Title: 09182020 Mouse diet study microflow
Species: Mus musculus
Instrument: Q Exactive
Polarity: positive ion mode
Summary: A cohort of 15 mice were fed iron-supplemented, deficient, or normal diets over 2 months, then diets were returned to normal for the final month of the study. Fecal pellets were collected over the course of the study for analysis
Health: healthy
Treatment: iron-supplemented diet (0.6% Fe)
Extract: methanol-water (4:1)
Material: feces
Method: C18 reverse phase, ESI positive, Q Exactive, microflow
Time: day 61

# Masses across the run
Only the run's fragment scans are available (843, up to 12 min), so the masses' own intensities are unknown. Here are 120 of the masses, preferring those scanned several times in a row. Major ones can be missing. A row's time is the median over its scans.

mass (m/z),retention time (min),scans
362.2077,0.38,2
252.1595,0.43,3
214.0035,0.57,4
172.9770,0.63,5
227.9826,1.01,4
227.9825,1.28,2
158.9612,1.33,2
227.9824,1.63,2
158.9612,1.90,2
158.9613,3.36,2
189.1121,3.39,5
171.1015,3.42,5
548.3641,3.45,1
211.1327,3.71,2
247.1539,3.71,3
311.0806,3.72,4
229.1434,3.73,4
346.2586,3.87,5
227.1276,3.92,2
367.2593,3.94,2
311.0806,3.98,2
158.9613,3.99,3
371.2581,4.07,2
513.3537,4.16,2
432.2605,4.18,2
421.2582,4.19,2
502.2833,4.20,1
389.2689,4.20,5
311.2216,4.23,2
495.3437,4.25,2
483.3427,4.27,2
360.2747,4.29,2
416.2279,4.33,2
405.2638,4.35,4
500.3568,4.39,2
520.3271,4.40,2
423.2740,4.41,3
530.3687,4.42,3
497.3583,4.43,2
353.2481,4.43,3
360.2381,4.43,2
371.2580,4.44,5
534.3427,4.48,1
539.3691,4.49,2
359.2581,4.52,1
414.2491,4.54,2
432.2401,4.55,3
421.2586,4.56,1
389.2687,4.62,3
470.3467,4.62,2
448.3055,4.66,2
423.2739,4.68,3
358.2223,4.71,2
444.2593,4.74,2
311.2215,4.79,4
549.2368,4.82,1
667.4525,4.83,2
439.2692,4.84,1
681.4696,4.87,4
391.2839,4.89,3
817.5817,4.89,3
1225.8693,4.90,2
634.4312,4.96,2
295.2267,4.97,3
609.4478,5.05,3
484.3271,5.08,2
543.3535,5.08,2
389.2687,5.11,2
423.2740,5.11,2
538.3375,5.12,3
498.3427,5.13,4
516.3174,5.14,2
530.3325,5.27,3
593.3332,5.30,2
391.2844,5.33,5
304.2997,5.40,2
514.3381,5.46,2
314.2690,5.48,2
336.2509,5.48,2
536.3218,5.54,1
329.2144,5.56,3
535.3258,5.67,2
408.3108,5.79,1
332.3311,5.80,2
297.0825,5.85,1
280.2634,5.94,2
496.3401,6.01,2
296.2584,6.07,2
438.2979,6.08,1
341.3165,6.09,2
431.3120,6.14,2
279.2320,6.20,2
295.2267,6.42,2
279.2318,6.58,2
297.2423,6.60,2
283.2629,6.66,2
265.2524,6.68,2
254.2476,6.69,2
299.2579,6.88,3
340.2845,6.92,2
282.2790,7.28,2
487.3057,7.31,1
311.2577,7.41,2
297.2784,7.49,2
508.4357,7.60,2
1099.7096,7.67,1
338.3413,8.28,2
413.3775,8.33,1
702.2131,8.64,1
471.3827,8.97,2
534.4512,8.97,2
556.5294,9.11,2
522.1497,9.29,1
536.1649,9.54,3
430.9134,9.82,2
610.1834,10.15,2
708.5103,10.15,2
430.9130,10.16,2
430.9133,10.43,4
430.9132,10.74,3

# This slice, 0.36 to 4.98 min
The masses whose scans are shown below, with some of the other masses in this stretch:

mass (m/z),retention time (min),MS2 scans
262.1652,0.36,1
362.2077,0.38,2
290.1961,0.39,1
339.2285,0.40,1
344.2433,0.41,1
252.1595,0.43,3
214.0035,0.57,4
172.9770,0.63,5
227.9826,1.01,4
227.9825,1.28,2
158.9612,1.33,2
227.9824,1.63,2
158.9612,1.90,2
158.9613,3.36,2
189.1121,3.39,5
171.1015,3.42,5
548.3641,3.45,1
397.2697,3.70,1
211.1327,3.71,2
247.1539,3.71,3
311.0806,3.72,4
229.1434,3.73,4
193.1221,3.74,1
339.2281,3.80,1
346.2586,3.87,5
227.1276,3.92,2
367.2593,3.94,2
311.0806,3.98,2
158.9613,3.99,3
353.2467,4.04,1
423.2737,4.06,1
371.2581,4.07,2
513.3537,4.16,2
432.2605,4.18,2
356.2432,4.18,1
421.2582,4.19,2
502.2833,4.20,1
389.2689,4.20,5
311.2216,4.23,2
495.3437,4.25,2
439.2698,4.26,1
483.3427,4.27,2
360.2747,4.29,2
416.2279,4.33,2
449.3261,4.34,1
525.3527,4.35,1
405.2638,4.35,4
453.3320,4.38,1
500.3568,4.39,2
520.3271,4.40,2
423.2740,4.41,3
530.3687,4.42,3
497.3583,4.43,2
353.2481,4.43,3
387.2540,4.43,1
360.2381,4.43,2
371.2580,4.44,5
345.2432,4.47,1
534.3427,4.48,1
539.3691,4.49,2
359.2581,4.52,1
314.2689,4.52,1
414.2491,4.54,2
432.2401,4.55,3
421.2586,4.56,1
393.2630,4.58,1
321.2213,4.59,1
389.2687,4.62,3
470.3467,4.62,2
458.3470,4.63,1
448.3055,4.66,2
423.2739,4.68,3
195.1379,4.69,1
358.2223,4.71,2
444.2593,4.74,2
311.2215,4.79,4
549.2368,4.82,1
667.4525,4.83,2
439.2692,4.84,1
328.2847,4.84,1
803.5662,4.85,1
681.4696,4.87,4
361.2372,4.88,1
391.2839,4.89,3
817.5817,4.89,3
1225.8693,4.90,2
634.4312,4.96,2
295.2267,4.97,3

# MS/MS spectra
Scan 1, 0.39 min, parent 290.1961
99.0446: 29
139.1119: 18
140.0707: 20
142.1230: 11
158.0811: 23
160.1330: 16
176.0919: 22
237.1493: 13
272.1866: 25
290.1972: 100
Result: Tentative composition C14H28NO5+.
Assigned peaks:
  m/z 99.0446 C5H7O2+ (loss of C9H21NO3)
  m/z 139.1119 C9H15O+ (loss of C5H13NO4)
  m/z 140.0707 C7H10NO2+
  m/z 142.1230 C8H16NO+ (loss of C6H12O4)
  m/z 158.0811 C7H12NO3+ (loss of C7H16O2)
  m/z 160.1330 C8H18NO2+ (loss of C6H10O3)
  m/z 176.0919 C7H14NO4+ (loss of C7H14O)
  m/z 237.1493 C14H21O3+ (loss of 2 H2O + NH3)
  m/z 272.1866 C14H26NO4+ (loss of H2O)
  m/z 290.1972 C14H28NO5+ (precursor)

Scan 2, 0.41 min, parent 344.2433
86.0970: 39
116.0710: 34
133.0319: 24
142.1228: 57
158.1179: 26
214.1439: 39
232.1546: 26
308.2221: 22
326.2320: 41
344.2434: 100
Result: Ion formula C18H34NO5+; adduct and structure open.
Assigned peaks:
  m/z 86.0970 C5H12N+
  m/z 116.0710 C5H10NO2+
  m/z 142.1228 C8H16NO+
  m/z 158.1179 C8H16NO2+ (loss of C10H18O3)
  m/z 214.1439 C11H20NO3+ (loss of C7H14O2)
  m/z 232.1546 C11H22NO4+ (loss of C7H12O)
  m/z 308.2221 C18H30NO3+ (loss of 2 H2O)
  m/z 344.2434 C18H34NO5+ (precursor)

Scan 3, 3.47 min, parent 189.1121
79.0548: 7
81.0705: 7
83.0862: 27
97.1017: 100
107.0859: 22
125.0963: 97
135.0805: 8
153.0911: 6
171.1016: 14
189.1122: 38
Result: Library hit: Azelaic acid; C9H16O4; [M+H]+; O=C(O)CCCCCCCC(=O)O. Lipid shorthand: FA 9:1;O2.
Assigned peaks:
  m/z 79.0548 C6H7+
  m/z 81.0705 C6H9+ (loss of C3H8O4)
  m/z 83.0862 C6H11+ (loss of C3H6O4)
  m/z 97.1017 C7H13+ (loss of C2H4O4)
  m/z 107.0859 C8H11+
  m/z 125.0963 C8H13O+ (loss of CH2O2 + H2O)
  m/z 135.0805 C9H11O+ (loss of 3 H2O)
  m/z 153.0911 C9H13O2+ (loss of 2 H2O)
  m/z 171.1016 C9H15O3+ (loss of H2O)
  m/z 189.1122 C9H17O4+ (precursor)

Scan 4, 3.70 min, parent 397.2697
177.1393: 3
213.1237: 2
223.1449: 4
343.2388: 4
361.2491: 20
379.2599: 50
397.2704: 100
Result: Ion formula C21H37N2O5+; adduct and structure open.
Assigned peaks:
  m/z 177.1393 C11H17N2+
  m/z 213.1237 C10H17N2O3+ (loss of C11H20O2)
  m/z 223.1449 C12H19N2O2+ (loss of C9H18O3)
  m/z 343.2388 C21H31N2O2+ (loss of 3 H2O)
  m/z 361.2491 C21H33N2O3+ (loss of 2 H2O)
  m/z 379.2599 C21H35N2O4+ (loss of H2O)
  m/z 397.2704 C21H37N2O5+ (precursor)

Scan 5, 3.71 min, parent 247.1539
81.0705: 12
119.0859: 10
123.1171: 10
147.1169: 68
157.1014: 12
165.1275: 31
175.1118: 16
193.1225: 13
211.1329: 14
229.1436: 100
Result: C12H23O5+; most likely C12H22O5 as [M+H]+. No structure assigned.
Ranked candidates for C12H22O5 [M+H]+:
  0.43 3-hydroxydodecanedioic acid, O=C(O)CCCCCCCCC(O)CC(=O)O
  0.08 6-hydroxydodecanedioic acid, O=C(O)CCCCCC(O)CCCCC(=O)O
  0.05 5-hydroxydodecanedioic acid, O=C(O)CCCCCCC(O)CCCC(=O)O
  0.44 something else
Assigned peaks:
  m/z 81.0705 C6H9+ (loss of C6H14O5)
  m/z 119.0859 C9H11+
  m/z 123.1171 C9H15+ (loss of C3H8O5)
  m/z 147.1169 C11H15+
  m/z 157.1014 C12H13+
  m/z 165.1275 C11H17O+
  m/z 175.1118 C12H15O+
  m/z 193.1225 C12H17O2+ (loss of 3 H2O)
  m/z 211.1329 C12H19O3+ (loss of 2 H2O)
  m/z 229.1436 C12H21O4+ (loss of H2O)

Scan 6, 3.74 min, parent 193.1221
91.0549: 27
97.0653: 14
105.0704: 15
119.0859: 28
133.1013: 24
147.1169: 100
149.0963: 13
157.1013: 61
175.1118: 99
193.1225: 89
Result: Ion formula C12H17O2+; adduct and structure open.
Assigned peaks:
  m/z 91.0549 C7H7+ (loss of C5H10O2)
  m/z 97.0653 C6H9O+ (loss of C6H8O)
  m/z 105.0704 C8H9+ (loss of C4H8O2)
  m/z 119.0859 C9H11+ (loss of C3H6O2)
  m/z 133.1013 C10H13+ (loss of C2H4O2)
  m/z 147.1169 C11H15+ (loss of CH2O2)
  m/z 149.0963 C10H13O+ (loss of C2H4O)
  m/z 157.1013 C12H13+ (loss of 2 H2O)
  m/z 175.1118 C12H15O+ (loss of H2O)
  m/z 193.1225 C12H17O2+ (precursor)

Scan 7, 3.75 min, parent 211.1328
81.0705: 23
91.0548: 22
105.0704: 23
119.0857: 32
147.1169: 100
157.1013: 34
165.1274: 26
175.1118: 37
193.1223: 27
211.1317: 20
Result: Appears at about the same time as scan 5, and the two masses fit one molecule, C12H22O5, as [M+H]+ there and [M+H-2H2O]+ here. The ion is then C12H19O3+.
Assigned peaks:
  m/z 81.0705 C6H9+ (loss of C6H10O3)
  m/z 91.0548 C7H7+ (loss of C5H12O3)
  m/z 105.0704 C8H9+ (loss of C4H10O3)
  m/z 119.0857 C9H11+ (loss of C3H8O3)
  m/z 147.1169 C11H15+ (loss of CH2O2 + H2O)
  m/z 157.1013 C12H13+ (loss of 3 H2O)
  m/z 165.1274 C11H17O+ (loss of CH2O2)
  m/z 175.1118 C12H15O+ (loss of 2 H2O)
  m/z 193.1223 C12H17O2+ (loss of H2O)
  m/z 211.1317 C12H19O3+ (precursor)

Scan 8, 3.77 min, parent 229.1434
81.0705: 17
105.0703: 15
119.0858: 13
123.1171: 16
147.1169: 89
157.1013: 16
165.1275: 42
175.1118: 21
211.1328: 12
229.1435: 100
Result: Elutes with scan 5, and together they fit one molecule, C12H22O5, as [M+H]+ there and [M+H-H2O]+ here. Going by this scan only: C12H20O4, [M+H]+: FA 12:2;O2 or an isomer (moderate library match). Class: fatty acid.
Assigned peaks:
  m/z 81.0705 C6H9+ (loss of C6H12O4)
  m/z 105.0703 C8H9+
  m/z 119.0858 C9H11+
  m/z 123.1171 C9H15+ (loss of C3H6O4)
  m/z 147.1169 C11H15+
  m/z 157.1013 C12H13+
  m/z 165.1275 C11H17O+ (loss of CH2O2 + H2O)
  m/z 175.1118 C12H15O+ (loss of 3 H2O)
  m/z 229.1435 C12H21O4+ (precursor)

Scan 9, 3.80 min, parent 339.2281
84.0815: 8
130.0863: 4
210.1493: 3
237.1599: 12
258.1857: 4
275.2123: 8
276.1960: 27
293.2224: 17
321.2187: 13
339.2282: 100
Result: C18H31N2O4+; most likely C18H30N2O4 as [M+H]+. No structure assigned.
Assigned peaks:
  m/z 84.0815 C5H10N+
  m/z 130.0863 C6H12NO2+
  m/z 210.1493 C12H20NO2+ (loss of C6H11NO2)
  m/z 237.1599 C13H21N2O2+ (loss of C5H10O2)
  m/z 258.1857 C17H24NO+
  m/z 275.2123 C17H27N2O+ (loss of CH2O2 + H2O)
  m/z 276.1960 C17H26NO2+ (loss of CH5NO2)
  m/z 293.2224 C17H29N2O2+ (loss of CH2O2)
  m/z 321.2187 C18H29N2O3+ (loss of H2O)
  m/z 339.2282 C18H31N2O4+ (precursor)

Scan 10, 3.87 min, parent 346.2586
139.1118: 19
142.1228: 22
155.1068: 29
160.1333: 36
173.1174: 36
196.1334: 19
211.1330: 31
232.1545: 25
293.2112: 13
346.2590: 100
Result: C18H36NO5+; most likely C18H35NO5 as [M+H]+. No structure assigned.
Assigned peaks:
  m/z 139.1118 C9H15O+
  m/z 142.1228 C8H16NO+
  m/z 155.1068 C9H15O2+ (loss of C9H21NO3)
  m/z 160.1333 C8H18NO2+ (loss of C10H18O3)
  m/z 173.1174 C9H17O3+ (loss of C9H19NO2)
  m/z 232.1545 C11H22NO4+ (loss of C7H14O)
  m/z 293.2112 C18H29O3+ (loss of 2 H2O + NH3)
  m/z 346.2590 C18H36NO5+ (precursor)

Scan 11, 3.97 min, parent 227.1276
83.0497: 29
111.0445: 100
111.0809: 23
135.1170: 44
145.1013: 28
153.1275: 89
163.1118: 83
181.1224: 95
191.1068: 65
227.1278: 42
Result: C12H19O4+; most likely C12H18O4 as [M+H]+. No structure assigned.
Assigned peaks:
  m/z 83.0497 C5H7O+ (loss of C7H12O3)
  m/z 111.0445 C6H7O2+ (loss of C6H12O2)
  m/z 111.0809 C7H11O+ (loss of C5H8O3)
  m/z 135.1170 C10H15+ (loss of C2H4O4)
  m/z 145.1013 C11H13+
  m/z 153.1275 C10H17O+ (loss of C2H2O3)
  m/z 163.1118 C11H15O+ (loss of CH2O2 + H2O)
  m/z 181.1224 C11H17O2+ (loss of CH2O2)
  m/z 191.1068 C12H15O2+ (loss of 2 H2O)
  m/z 227.1278 C12H19O4+ (precursor)

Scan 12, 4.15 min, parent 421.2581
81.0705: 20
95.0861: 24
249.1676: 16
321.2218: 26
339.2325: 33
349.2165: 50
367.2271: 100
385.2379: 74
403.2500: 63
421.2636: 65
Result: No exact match. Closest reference: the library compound, CC(CCC(=O)O)C1CCC2C3C(=O)C(O)C4CC(O)CCC4(C)C3CCC12C ([M+H]+ 407.2792), shifted by +13.9793 (+O -H2). So [M+H]+ of C24H36O6. The scaffold is a hypothesis.
Assigned peaks:
  m/z 81.0705 C6H9+
  m/z 95.0861 C7H11+
  m/z 321.2218 C23H29O+
  m/z 339.2325 C23H31O2+
  m/z 349.2165 C24H29O2+
  m/z 367.2271 C24H31O3+ (loss of 3 H2O)
  m/z 385.2379 C24H33O4+ (loss of 2 H2O)
  m/z 403.2500 C24H35O5+ (loss of H2O)
  m/z 421.2636 C24H37O6+ (precursor)

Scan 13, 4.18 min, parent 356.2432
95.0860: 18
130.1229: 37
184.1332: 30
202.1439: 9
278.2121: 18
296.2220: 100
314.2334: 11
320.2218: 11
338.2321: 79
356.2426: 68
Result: Ion formula C19H34NO5+; adduct and structure open.
Assigned peaks:
  m/z 95.0860 C7H11+
  m/z 130.1229 C7H16NO+
  m/z 184.1332 C10H18NO2+ (loss of C9H16O3)
  m/z 202.1439 C10H20NO3+ (loss of C9H14O2)
  m/z 278.2121 C17H28NO2+ (loss of C2H6O3)
  m/z 296.2220 C17H30NO3+ (loss of C2H4O2)
  m/z 314.2334 C17H32NO4+ (loss of C2H2O)
  m/z 320.2218 C19H30NO3+ (loss of 2 H2O)
  m/z 356.2426 C19H34NO5+ (precursor)

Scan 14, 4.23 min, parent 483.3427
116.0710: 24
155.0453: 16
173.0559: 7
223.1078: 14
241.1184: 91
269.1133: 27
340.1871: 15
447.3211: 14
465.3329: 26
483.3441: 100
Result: Ion formula C26H47N2O6+; adduct and structure open.
Ranked candidates for C26H46N2O6 [M+H]+:
  0.11 COC(C(=O)NC1CCCCN(CCC2CCCCC2)C1=O)C(O)C(O)C(O)C=CC(C)(C)C (in silico)
  0.89 something else
Assigned peaks:
  m/z 116.0710 C5H10NO2+
  m/z 155.0453 C6H7N2O3+
  m/z 173.0559 C6H9N2O4+
  m/z 223.1078 C11H15N2O3+
  m/z 241.1184 C11H17N2O4+
  m/z 269.1133 C12H17N2O5+
  m/z 465.3329 C26H45N2O5+ (loss of H2O)
  m/z 483.3441 C26H47N2O6+ (precursor)

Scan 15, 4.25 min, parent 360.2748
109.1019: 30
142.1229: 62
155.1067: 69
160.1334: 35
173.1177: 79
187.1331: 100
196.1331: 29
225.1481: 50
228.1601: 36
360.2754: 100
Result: C19H38NO5+; most likely C19H37NO5 as [M+H]+. No structure assigned.
Assigned peaks:
  m/z 109.1019 C8H13+
  m/z 142.1229 C8H16NO+
  m/z 155.1067 C9H15O2+
  m/z 160.1334 C8H18NO2+
  m/z 173.1177 C9H17O3+ (loss of C10H21NO2)
  m/z 187.1331 C10H19O3+ (loss of C9H19NO2)
  m/z 196.1331 C11H18NO2+
  m/z 228.1601 C12H22NO3+ (loss of C7H16O2)
  m/z 360.2754 C19H38NO5+ (precursor)

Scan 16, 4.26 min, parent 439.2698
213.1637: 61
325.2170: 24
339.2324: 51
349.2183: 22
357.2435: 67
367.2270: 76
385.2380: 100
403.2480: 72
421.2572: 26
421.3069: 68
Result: C24H39O7+; most likely C24H38O7 as [M+H]+. No structure assigned. Likely class: Steroids and steroid derivatives.
Assigned peaks:
  m/z 213.1637 C16H21+
  m/z 325.2170 C22H29O2+
  m/z 339.2324 C23H31O2+
  m/z 349.2183 C24H29O2+
  m/z 357.2435 C23H33O3+
  m/z 367.2270 C24H31O3+
  m/z 385.2380 C24H33O4+ (loss of 3 H2O)
  m/z 403.2480 C24H35O5+ (loss of 2 H2O)

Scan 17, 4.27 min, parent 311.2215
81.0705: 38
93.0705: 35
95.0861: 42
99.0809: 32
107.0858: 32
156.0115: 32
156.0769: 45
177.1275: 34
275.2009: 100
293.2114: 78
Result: Ion formula C18H31O4+; adduct and structure open. Likely class: Fatty Acyls.
Assigned peaks:
  m/z 81.0705 C6H9+
  m/z 93.0705 C7H9+
  m/z 95.0861 C7H11+
  m/z 99.0809 C6H11O+
  m/z 107.0858 C8H11+
  m/z 177.1275 C12H17O+ (loss of C6H14O3)
  m/z 275.2009 C18H27O2+ (loss of 2 H2O)
  m/z 293.2114 C18H29O3+ (loss of H2O)

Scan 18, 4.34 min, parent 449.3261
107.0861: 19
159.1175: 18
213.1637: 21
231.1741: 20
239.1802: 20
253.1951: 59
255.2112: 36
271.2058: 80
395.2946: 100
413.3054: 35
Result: Ion formula C27H45O5+; adduct and structure open. Likely class: Steroids and steroid derivatives.
Ranked candidates:
  0.17 CC(CCC(O)C(C)C1C(O)CC2C3C(O)CC4CC(O)CCC4(C)C3CCC21C)C(=O)O as [M+H-H2O]+
  0.09 CC(CCC(O)C(C)C1CCC2C3C(O)CC4CC(O)CCC4(C)C3CC(O)C12C)C(=O)O as [M+H-H2O]+
  0.03 CC1CCC(C(C)C2CCC3C4C(O)CC5CC(O)CCC5(C)C4CC(O)C23C)OC1=O as [M+H]+
  0.03 CC(CCC(O)C(C)C(=O)O)C1C(O)CC2C3C(O)CC4CC(O)CCC4(C)C3CCC21C as [M+H-H2O]+
  0.68 something else
Assigned peaks:
  m/z 107.0861 C8H11+
  m/z 159.1175 C12H15+
  m/z 213.1637 C16H21+
  m/z 231.1741 C16H23O+
  m/z 239.1802 C18H23+
  m/z 255.2112 C19H27+ (loss of C8H18O5)
  m/z 271.2058 C19H27O+ (loss of C8H18O4)
  m/z 395.2946 C27H39O2+ (loss of 3 H2O)
  m/z 413.3054 C27H41O3+ (loss of 2 H2O)

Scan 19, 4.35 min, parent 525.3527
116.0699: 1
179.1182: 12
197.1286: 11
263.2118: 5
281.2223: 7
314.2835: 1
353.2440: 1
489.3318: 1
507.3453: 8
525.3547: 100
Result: Best formula C28H48N2O7 as [M+H]+; not identified further.
Assigned peaks:
  m/z 116.0699 C5H10NO2+
  m/z 179.1182 C10H15N2O+
  m/z 197.1286 C10H17N2O2+
  m/z 263.2118 C16H27N2O+
  m/z 281.2223 C16H29N2O2+
  m/z 353.2440 C19H33N2O4+ (loss of C9H16O3)
  m/z 507.3453 C28H47N2O6+ (loss of H2O)
  m/z 525.3547 C28H49N2O7+ (precursor)

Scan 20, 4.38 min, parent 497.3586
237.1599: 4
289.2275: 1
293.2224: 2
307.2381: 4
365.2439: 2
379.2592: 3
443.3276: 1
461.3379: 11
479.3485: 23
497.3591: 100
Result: C27H49N2O6+; most likely C27H48N2O6 as [M+H]+. No structure assigned.
Assigned peaks:
  m/z 237.1599 C13H21N2O2+
  m/z 289.2275 C18H29N2O+
  m/z 293.2224 C17H29N2O2+
  m/z 307.2381 C18H31N2O2+ (loss of C9H18O4)
  m/z 365.2439 C20H33N2O4+ (loss of C7H16O2)
  m/z 379.2592 C21H35N2O4+ (loss of C6H14O2)
  m/z 443.3276 C27H43N2O3+ (loss of 3 H2O)
  m/z 461.3379 C27H45N2O4+ (loss of 2 H2O)
  m/z 479.3485 C27H47N2O5+ (loss of H2O)
  m/z 497.3591 C27H49N2O6+ (precursor)

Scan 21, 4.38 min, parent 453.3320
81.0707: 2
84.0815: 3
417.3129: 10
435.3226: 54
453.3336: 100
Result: Tentative composition C25H45N2O5+.
Assigned peaks:
  m/z 81.0707 C6H9+
  m/z 84.0815 C5H10N+
  m/z 417.3129 C25H41N2O3+ (loss of 2 H2O)
  m/z 435.3226 C25H43N2O4+ (loss of H2O)
  m/z 453.3336 C25H45N2O5+ (precursor)

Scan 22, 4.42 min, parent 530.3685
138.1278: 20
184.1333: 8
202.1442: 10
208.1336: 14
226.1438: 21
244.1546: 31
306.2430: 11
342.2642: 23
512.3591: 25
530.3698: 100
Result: Tentative composition C28H52NO8+.
Assigned peaks:
  m/z 138.1278 C9H16N+
  m/z 184.1333 C10H18NO2+
  m/z 202.1442 C10H20NO3+
  m/z 208.1336 C12H18NO2+
  m/z 226.1438 C12H20NO3+
  m/z 244.1546 C12H22NO4+
  m/z 306.2430 C19H32NO2+
  m/z 342.2642 C19H36NO4+ (loss of C9H16O4)
  m/z 512.3591 C28H50NO7+ (loss of H2O)
  m/z 530.3698 C28H52NO8+ (precursor)

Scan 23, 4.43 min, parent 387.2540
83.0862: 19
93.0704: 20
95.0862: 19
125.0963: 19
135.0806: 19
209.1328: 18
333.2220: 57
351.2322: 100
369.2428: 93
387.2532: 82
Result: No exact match. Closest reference: FA 18:2;O3 ([M+H-H2O]+ 311.2217), shifted by +76.0313 (+C6H4). That gives C24H35O4+. Treat the relationship as a lead only.
Assigned peaks:
  m/z 83.0862 C6H11+
  m/z 93.0704 C7H9+
  m/z 95.0862 C7H11+
  m/z 125.0963 C8H13O+
  m/z 135.0806 C9H11O+
  m/z 209.1328 C16H17+ (loss of C8H18O4)
  m/z 333.2220 C24H29O+ (loss of 3 H2O)
  m/z 351.2322 C24H31O2+ (loss of 2 H2O)
  m/z 369.2428 C24H33O3+ (loss of H2O)
  m/z 387.2532 C24H35O4+ (precursor)

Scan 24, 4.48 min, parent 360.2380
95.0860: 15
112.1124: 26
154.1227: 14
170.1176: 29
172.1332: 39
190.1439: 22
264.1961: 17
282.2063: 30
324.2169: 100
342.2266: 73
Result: C18H34NO6+; most likely C18H33NO6 as [M+H]+. No structure assigned.
Assigned peaks:
  m/z 95.0860 C7H11+
  m/z 112.1124 C7H14N+
  m/z 154.1227 C9H16NO+
  m/z 170.1176 C9H16NO2+ (loss of C9H18O4)
  m/z 172.1332 C9H18NO2+ (loss of C9H16O4)
  m/z 190.1439 C9H20NO3+ (loss of C9H14O3)
  m/z 264.1961 C16H26NO2+
  m/z 282.2063 C16H28NO3+ (loss of C2H6O3)
  m/z 324.2169 C18H30NO4+ (loss of 2 H2O)

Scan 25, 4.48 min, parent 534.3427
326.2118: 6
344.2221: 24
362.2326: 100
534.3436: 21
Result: Level 4: C30H47NO7 | [M+H]+.
Assigned peaks:
  m/z 326.2118 C21H28NO2+
  m/z 344.2221 C21H30NO3+ (loss of C9H18O4)
  m/z 362.2326 C21H32NO4+ (loss of C9H16O3)
  m/z 534.3436 C30H48NO7+ (precursor)

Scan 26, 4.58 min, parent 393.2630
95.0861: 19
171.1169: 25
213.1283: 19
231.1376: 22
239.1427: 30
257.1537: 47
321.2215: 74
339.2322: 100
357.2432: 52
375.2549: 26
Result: C23H37O5+; most likely C23H36O5 as [M+H]+. No structure assigned. Likely class: Steroids and steroid derivatives.
Ranked candidates for C23H36O5 [M+H]+:
  0.48 CC(CC(=O)O)C1CCC2C3C(=O)CC4CC(O)CCC4(C)C3CC(O)C12C
  0.06 CC(CCC(=O)O)C1CCC2C3C(O)CC4CC(O)CCC4(C)C3CC3OC312
  0.04 20,22-dihydrodigoxigenin, CC12CCC(O)CC1CCC1C2CC(O)C2(C)C(C3COC(=O)C3)CCC12O
  0.03 CC(CCC(=O)O)C1CCC2C3CCC4CC(O)CCC4(C)C3C(=O)C(O)C12
  0.39 something else
Assigned peaks:
  m/z 95.0861 C7H11+
  m/z 171.1169 C13H15+
  m/z 213.1283 C15H17O+
  m/z 231.1376 C15H19O2+ (loss of C8H18O3)
  m/z 321.2215 C23H29O+
  m/z 339.2322 C23H31O2+ (loss of 3 H2O)
  m/z 357.2432 C23H33O3+ (loss of 2 H2O)
  m/z 375.2549 C23H35O4+ (loss of H2O)

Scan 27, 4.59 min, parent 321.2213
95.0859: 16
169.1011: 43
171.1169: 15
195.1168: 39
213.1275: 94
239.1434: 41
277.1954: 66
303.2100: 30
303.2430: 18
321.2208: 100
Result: Tentative composition C23H29O+.
Assigned peaks:
  m/z 95.0859 C7H11+
  m/z 169.1011 C13H13+ (loss of C10H16O)
  m/z 171.1169 C13H15+ (loss of C10H14O)
  m/z 195.1168 C15H15+ (loss of C8H14O)
  m/z 213.1275 C15H17O+ (loss of C8H12)
  m/z 239.1434 C17H19O+ (loss of C6H10)
  m/z 277.1954 C21H25+ (loss of C2H4O)
  m/z 321.2208 C23H29O+ (precursor)

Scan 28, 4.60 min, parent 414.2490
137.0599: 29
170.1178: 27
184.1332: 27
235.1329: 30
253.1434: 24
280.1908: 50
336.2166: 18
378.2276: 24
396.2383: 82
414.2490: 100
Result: Best formula C21H35NO7 as [M+H]+; not identified further.
Assigned peaks:
  m/z 137.0599 C8H9O2+
  m/z 170.1178 C9H16NO2+
  m/z 184.1332 C10H18NO2+
  m/z 235.1329 C14H19O3+ (loss of C7H17NO4)
  m/z 253.1434 C14H21O4+ (loss of C7H15NO3)
  m/z 280.1908 C16H26NO3+ (loss of C5H10O4)
  m/z 378.2276 C21H32NO5+ (loss of 2 H2O)
  m/z 396.2383 C21H34NO6+ (loss of H2O)
  m/z 414.2490 C21H36NO7+ (precursor)

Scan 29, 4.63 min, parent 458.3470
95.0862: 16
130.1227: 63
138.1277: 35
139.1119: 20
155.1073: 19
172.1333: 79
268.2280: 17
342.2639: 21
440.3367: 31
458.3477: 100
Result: Ion formula C25H48NO6+; adduct and structure open.
Assigned peaks:
  m/z 95.0862 C7H11+
  m/z 130.1227 C7H16NO+
  m/z 138.1277 C9H16N+
  m/z 139.1119 C9H15O+
  m/z 155.1073 C9H15O2+
  m/z 172.1333 C9H18NO2+
  m/z 268.2280 C16H30NO2+ (loss of C9H18O4)
  m/z 342.2639 C19H36NO4+ (loss of C6H12O2)
  m/z 458.3477 C25H48NO6+ (precursor)

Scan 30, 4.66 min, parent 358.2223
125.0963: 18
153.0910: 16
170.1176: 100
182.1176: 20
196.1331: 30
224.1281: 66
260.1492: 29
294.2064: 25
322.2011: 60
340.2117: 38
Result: C18H32NO6+; most likely C18H31NO6 as [M+H]+. No structure assigned.
Assigned peaks:
  m/z 125.0963 C8H13O+
  m/z 153.0910 C9H13O2+
  m/z 170.1176 C9H16NO2+ (loss of C9H16O4)
  m/z 182.1176 C10H16NO2+ (loss of C8H16O4)
  m/z 196.1331 C11H18NO2+ (loss of C7H14O4)
  m/z 224.1281 C12H18NO3+ (loss of C6H14O3)
  m/z 260.1492 C12H22NO5+ (loss of C6H10O)
  m/z 294.2064 C17H28NO3+ (loss of CH2O2 + H2O)
  m/z 322.2011 C18H28NO4+ (loss of 2 H2O)
  m/z 340.2117 C18H30NO5+ (loss of H2O)

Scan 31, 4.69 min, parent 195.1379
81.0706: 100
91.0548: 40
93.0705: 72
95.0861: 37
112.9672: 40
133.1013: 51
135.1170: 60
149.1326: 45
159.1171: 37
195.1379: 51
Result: Ion formula C12H19O2+; adduct and structure open.
Assigned peaks:
  m/z 81.0706 C6H9+ (loss of C6H10O2)
  m/z 91.0548 C7H7+ (loss of C5H12O2)
  m/z 93.0705 C7H9+ (loss of C5H10O2)
  m/z 95.0861 C7H11+ (loss of C5H8O2)
  m/z 133.1013 C10H13+ (loss of C2H6O2)
  m/z 135.1170 C10H15+ (loss of C2H4O2)
  m/z 149.1326 C11H17+ (loss of CH2O2)
  m/z 159.1171 C12H15+ (loss of 2 H2O)
  m/z 195.1379 C12H19O2+ (precursor)

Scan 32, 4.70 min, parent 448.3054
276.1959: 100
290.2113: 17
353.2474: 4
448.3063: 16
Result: Ion formula C26H42NO5+; adduct and structure open.
Assigned peaks:
  m/z 276.1959 C17H26NO2+ (loss of C9H16O3)
  m/z 290.2113 C18H28NO2+ (loss of C8H14O3)
  m/z 353.2474 C24H33O2+
  m/z 448.3063 C26H42NO5+ (precursor)

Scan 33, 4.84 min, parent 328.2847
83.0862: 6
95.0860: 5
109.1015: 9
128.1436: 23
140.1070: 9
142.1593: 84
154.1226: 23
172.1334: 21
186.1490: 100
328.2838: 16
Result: Ion formula C19H38NO3+; adduct and structure open.
Assigned peaks:
  m/z 83.0862 C6H11+
  m/z 95.0860 C7H11+
  m/z 109.1015 C8H13+
  m/z 128.1436 C8H18N+
  m/z 140.1070 C8H14NO+ (loss of C11H24O2)
  m/z 142.1593 C9H20N+ (loss of C10H18O3)
  m/z 154.1226 C9H16NO+ (loss of C10H22O2)
  m/z 172.1334 C9H18NO2+ (loss of C10H20O)
  m/z 186.1490 C10H20NO2+ (loss of C9H18O)
  m/z 328.2838 C19H38NO3+ (precursor)

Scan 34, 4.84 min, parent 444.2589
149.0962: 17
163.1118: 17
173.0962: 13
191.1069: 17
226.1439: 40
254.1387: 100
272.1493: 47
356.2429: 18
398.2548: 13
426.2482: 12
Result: C22H38NO8+; most likely C22H37NO8 as [M+H]+. No structure assigned.
Assigned peaks:
  m/z 149.0962 C10H13O+
  m/z 163.1118 C11H15O+
  m/z 173.0962 C12H13O+
  m/z 191.1069 C12H15O2+
  m/z 226.1439 C12H20NO3+
  m/z 254.1387 C13H20NO4+ (loss of C9H18O4)
  m/z 272.1493 C13H22NO5+ (loss of C9H16O3)
  m/z 356.2429 C19H34NO5+ (loss of C3H4O3)
  m/z 398.2548 C21H36NO6+ (loss of CH2O2)

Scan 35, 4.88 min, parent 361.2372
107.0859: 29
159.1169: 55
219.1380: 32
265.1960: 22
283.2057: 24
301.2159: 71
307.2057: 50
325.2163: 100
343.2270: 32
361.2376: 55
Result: Ion formula C22H33O4+; adduct and structure open.
Assigned peaks:
  m/z 107.0859 C8H11+
  m/z 159.1169 C12H15+
  m/z 219.1380 C14H19O2+ (loss of C8H14O2)
  m/z 265.1960 C20H25+
  m/z 283.2057 C20H27O+ (loss of C2H6O3)
  m/z 307.2057 C22H27O+ (loss of 3 H2O)
  m/z 325.2163 C22H29O2+ (loss of 2 H2O)
  m/z 343.2270 C22H31O3+ (loss of H2O)
  m/z 361.2376 C22H33O4+ (precursor)

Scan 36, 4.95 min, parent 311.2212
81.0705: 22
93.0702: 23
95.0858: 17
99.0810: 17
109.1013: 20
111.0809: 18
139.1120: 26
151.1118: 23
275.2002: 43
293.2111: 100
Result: Ion formula C18H31O4+; adduct and structure open.
Assigned peaks:
  m/z 81.0705 C6H9+
  m/z 93.0702 C7H9+
  m/z 95.0858 C7H11+
  m/z 99.0810 C6H11O+
  m/z 109.1013 C8H13+
  m/z 111.0809 C7H11O+
  m/z 139.1120 C9H15O+ (loss of C9H16O3)
  m/z 151.1118 C10H15O+ (loss of C8H16O3)
  m/z 293.2111 C18H29O3+ (loss of H2O)

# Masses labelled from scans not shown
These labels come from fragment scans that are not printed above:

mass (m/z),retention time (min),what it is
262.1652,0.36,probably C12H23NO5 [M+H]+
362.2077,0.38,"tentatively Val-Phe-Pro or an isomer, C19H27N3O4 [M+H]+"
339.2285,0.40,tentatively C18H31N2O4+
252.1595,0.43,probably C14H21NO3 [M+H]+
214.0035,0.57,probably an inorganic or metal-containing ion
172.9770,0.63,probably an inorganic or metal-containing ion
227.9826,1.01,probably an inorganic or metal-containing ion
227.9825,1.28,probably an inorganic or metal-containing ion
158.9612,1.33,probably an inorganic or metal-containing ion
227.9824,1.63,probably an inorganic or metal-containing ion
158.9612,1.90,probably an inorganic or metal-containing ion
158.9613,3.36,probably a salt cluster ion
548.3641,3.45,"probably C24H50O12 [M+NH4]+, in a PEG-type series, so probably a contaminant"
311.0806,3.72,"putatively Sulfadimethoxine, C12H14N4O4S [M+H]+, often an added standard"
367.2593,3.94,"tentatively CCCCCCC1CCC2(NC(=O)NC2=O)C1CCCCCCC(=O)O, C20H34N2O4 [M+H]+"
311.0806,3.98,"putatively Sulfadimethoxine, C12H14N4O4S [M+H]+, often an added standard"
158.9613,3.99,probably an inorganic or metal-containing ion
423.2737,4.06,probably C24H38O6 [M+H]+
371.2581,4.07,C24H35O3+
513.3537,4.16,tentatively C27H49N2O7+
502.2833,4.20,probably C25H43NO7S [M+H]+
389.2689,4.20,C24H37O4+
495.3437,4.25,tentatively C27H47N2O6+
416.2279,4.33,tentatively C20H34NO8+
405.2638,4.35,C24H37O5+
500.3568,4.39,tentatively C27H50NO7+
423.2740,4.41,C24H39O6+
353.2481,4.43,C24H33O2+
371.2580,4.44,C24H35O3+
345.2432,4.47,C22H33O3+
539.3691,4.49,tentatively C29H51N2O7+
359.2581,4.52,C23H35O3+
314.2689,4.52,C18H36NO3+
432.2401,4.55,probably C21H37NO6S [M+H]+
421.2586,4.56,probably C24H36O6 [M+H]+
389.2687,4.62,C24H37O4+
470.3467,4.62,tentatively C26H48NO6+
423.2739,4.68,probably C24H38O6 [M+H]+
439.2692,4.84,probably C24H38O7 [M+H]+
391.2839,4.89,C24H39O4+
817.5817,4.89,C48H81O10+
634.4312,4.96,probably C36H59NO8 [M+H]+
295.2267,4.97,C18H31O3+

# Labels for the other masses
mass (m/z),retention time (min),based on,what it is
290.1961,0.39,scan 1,tentatively C14H28NO5+
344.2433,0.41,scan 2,C18H34NO5+
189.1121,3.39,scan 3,"putatively Azelaic acid, C9H16O4 [M+H]+"
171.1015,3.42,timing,probably [M+H-H2O]+ of the molecule that gives 189.1121 (putatively Azelaic acid)
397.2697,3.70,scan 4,C21H37N2O5+
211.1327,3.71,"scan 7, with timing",probably [M+H-H2O]+ of the molecule that gives 229.1434 (tentatively FA 12:2;O2 or an isomer)
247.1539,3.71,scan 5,probably C12H22O5 [M+H]+
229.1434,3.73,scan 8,"tentatively FA 12:2;O2 or an isomer, C12H20O4 [M+H]+"
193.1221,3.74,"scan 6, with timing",probably [M+H-2H2O]+ of the molecule that gives 229.1434 (tentatively FA 12:2;O2 or an isomer)
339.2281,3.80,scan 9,probably C18H30N2O4 [M+H]+
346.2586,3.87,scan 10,probably C18H35NO5 [M+H]+
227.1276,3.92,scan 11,probably C12H18O4 [M+H]+
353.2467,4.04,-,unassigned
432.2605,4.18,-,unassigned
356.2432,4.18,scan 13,C19H34NO5+
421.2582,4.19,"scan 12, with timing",probably [M+H-H2O]+ of the molecule that gives 439.2698 (C24H38O7)
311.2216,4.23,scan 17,C18H31O4+
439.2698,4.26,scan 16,probably C24H38O7 [M+H]+
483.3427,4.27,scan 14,C26H47N2O6+
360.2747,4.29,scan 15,probably C19H37NO5 [M+H]+
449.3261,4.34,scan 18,C27H45O5+
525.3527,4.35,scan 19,probably C28H48N2O7 [M+H]+
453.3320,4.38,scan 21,tentatively C25H45N2O5+
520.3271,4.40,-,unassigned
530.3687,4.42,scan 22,tentatively C28H52NO8+
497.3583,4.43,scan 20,probably C27H48N2O6 [M+H]+
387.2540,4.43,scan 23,C24H35O4+
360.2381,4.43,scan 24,probably C18H33NO6 [M+H]+
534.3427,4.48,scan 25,probably C30H47NO7 [M+H]+
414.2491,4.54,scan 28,probably C21H35NO7 [M+H]+
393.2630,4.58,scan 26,probably C23H36O5 [M+H]+
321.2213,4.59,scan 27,tentatively C23H29O+
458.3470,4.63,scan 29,C25H48NO6+
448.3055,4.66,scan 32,C26H42NO5+
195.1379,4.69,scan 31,C12H19O2+
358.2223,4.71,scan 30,probably C18H31NO6 [M+H]+
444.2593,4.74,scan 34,probably C22H37NO8 [M+H]+
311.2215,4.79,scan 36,C18H31O4+
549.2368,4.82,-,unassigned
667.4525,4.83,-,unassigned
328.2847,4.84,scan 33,C19H38NO3+
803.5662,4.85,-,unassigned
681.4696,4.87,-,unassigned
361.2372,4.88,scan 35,C22H33O4+
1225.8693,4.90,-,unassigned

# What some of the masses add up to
- At 3.39 min, 2 masses probably come from one molecule, putatively Azelaic acid (C9H16O4): 189.1121 [M+H]+ and 171.1015 [M+H-H2O]+.
- At 3.73 min, 3 masses probably come from one molecule, tentatively FA 12:2;O2 or an isomer (C12H20O4): 229.1434 [M+H]+, 211.1327 [M+H-H2O]+ and 193.1221 [M+H-2H2O]+.
- At 4.26 min, 2 masses probably come from one molecule, C24H38O7: 439.2698 [M+H]+ and 421.2582 [M+H-H2O]+.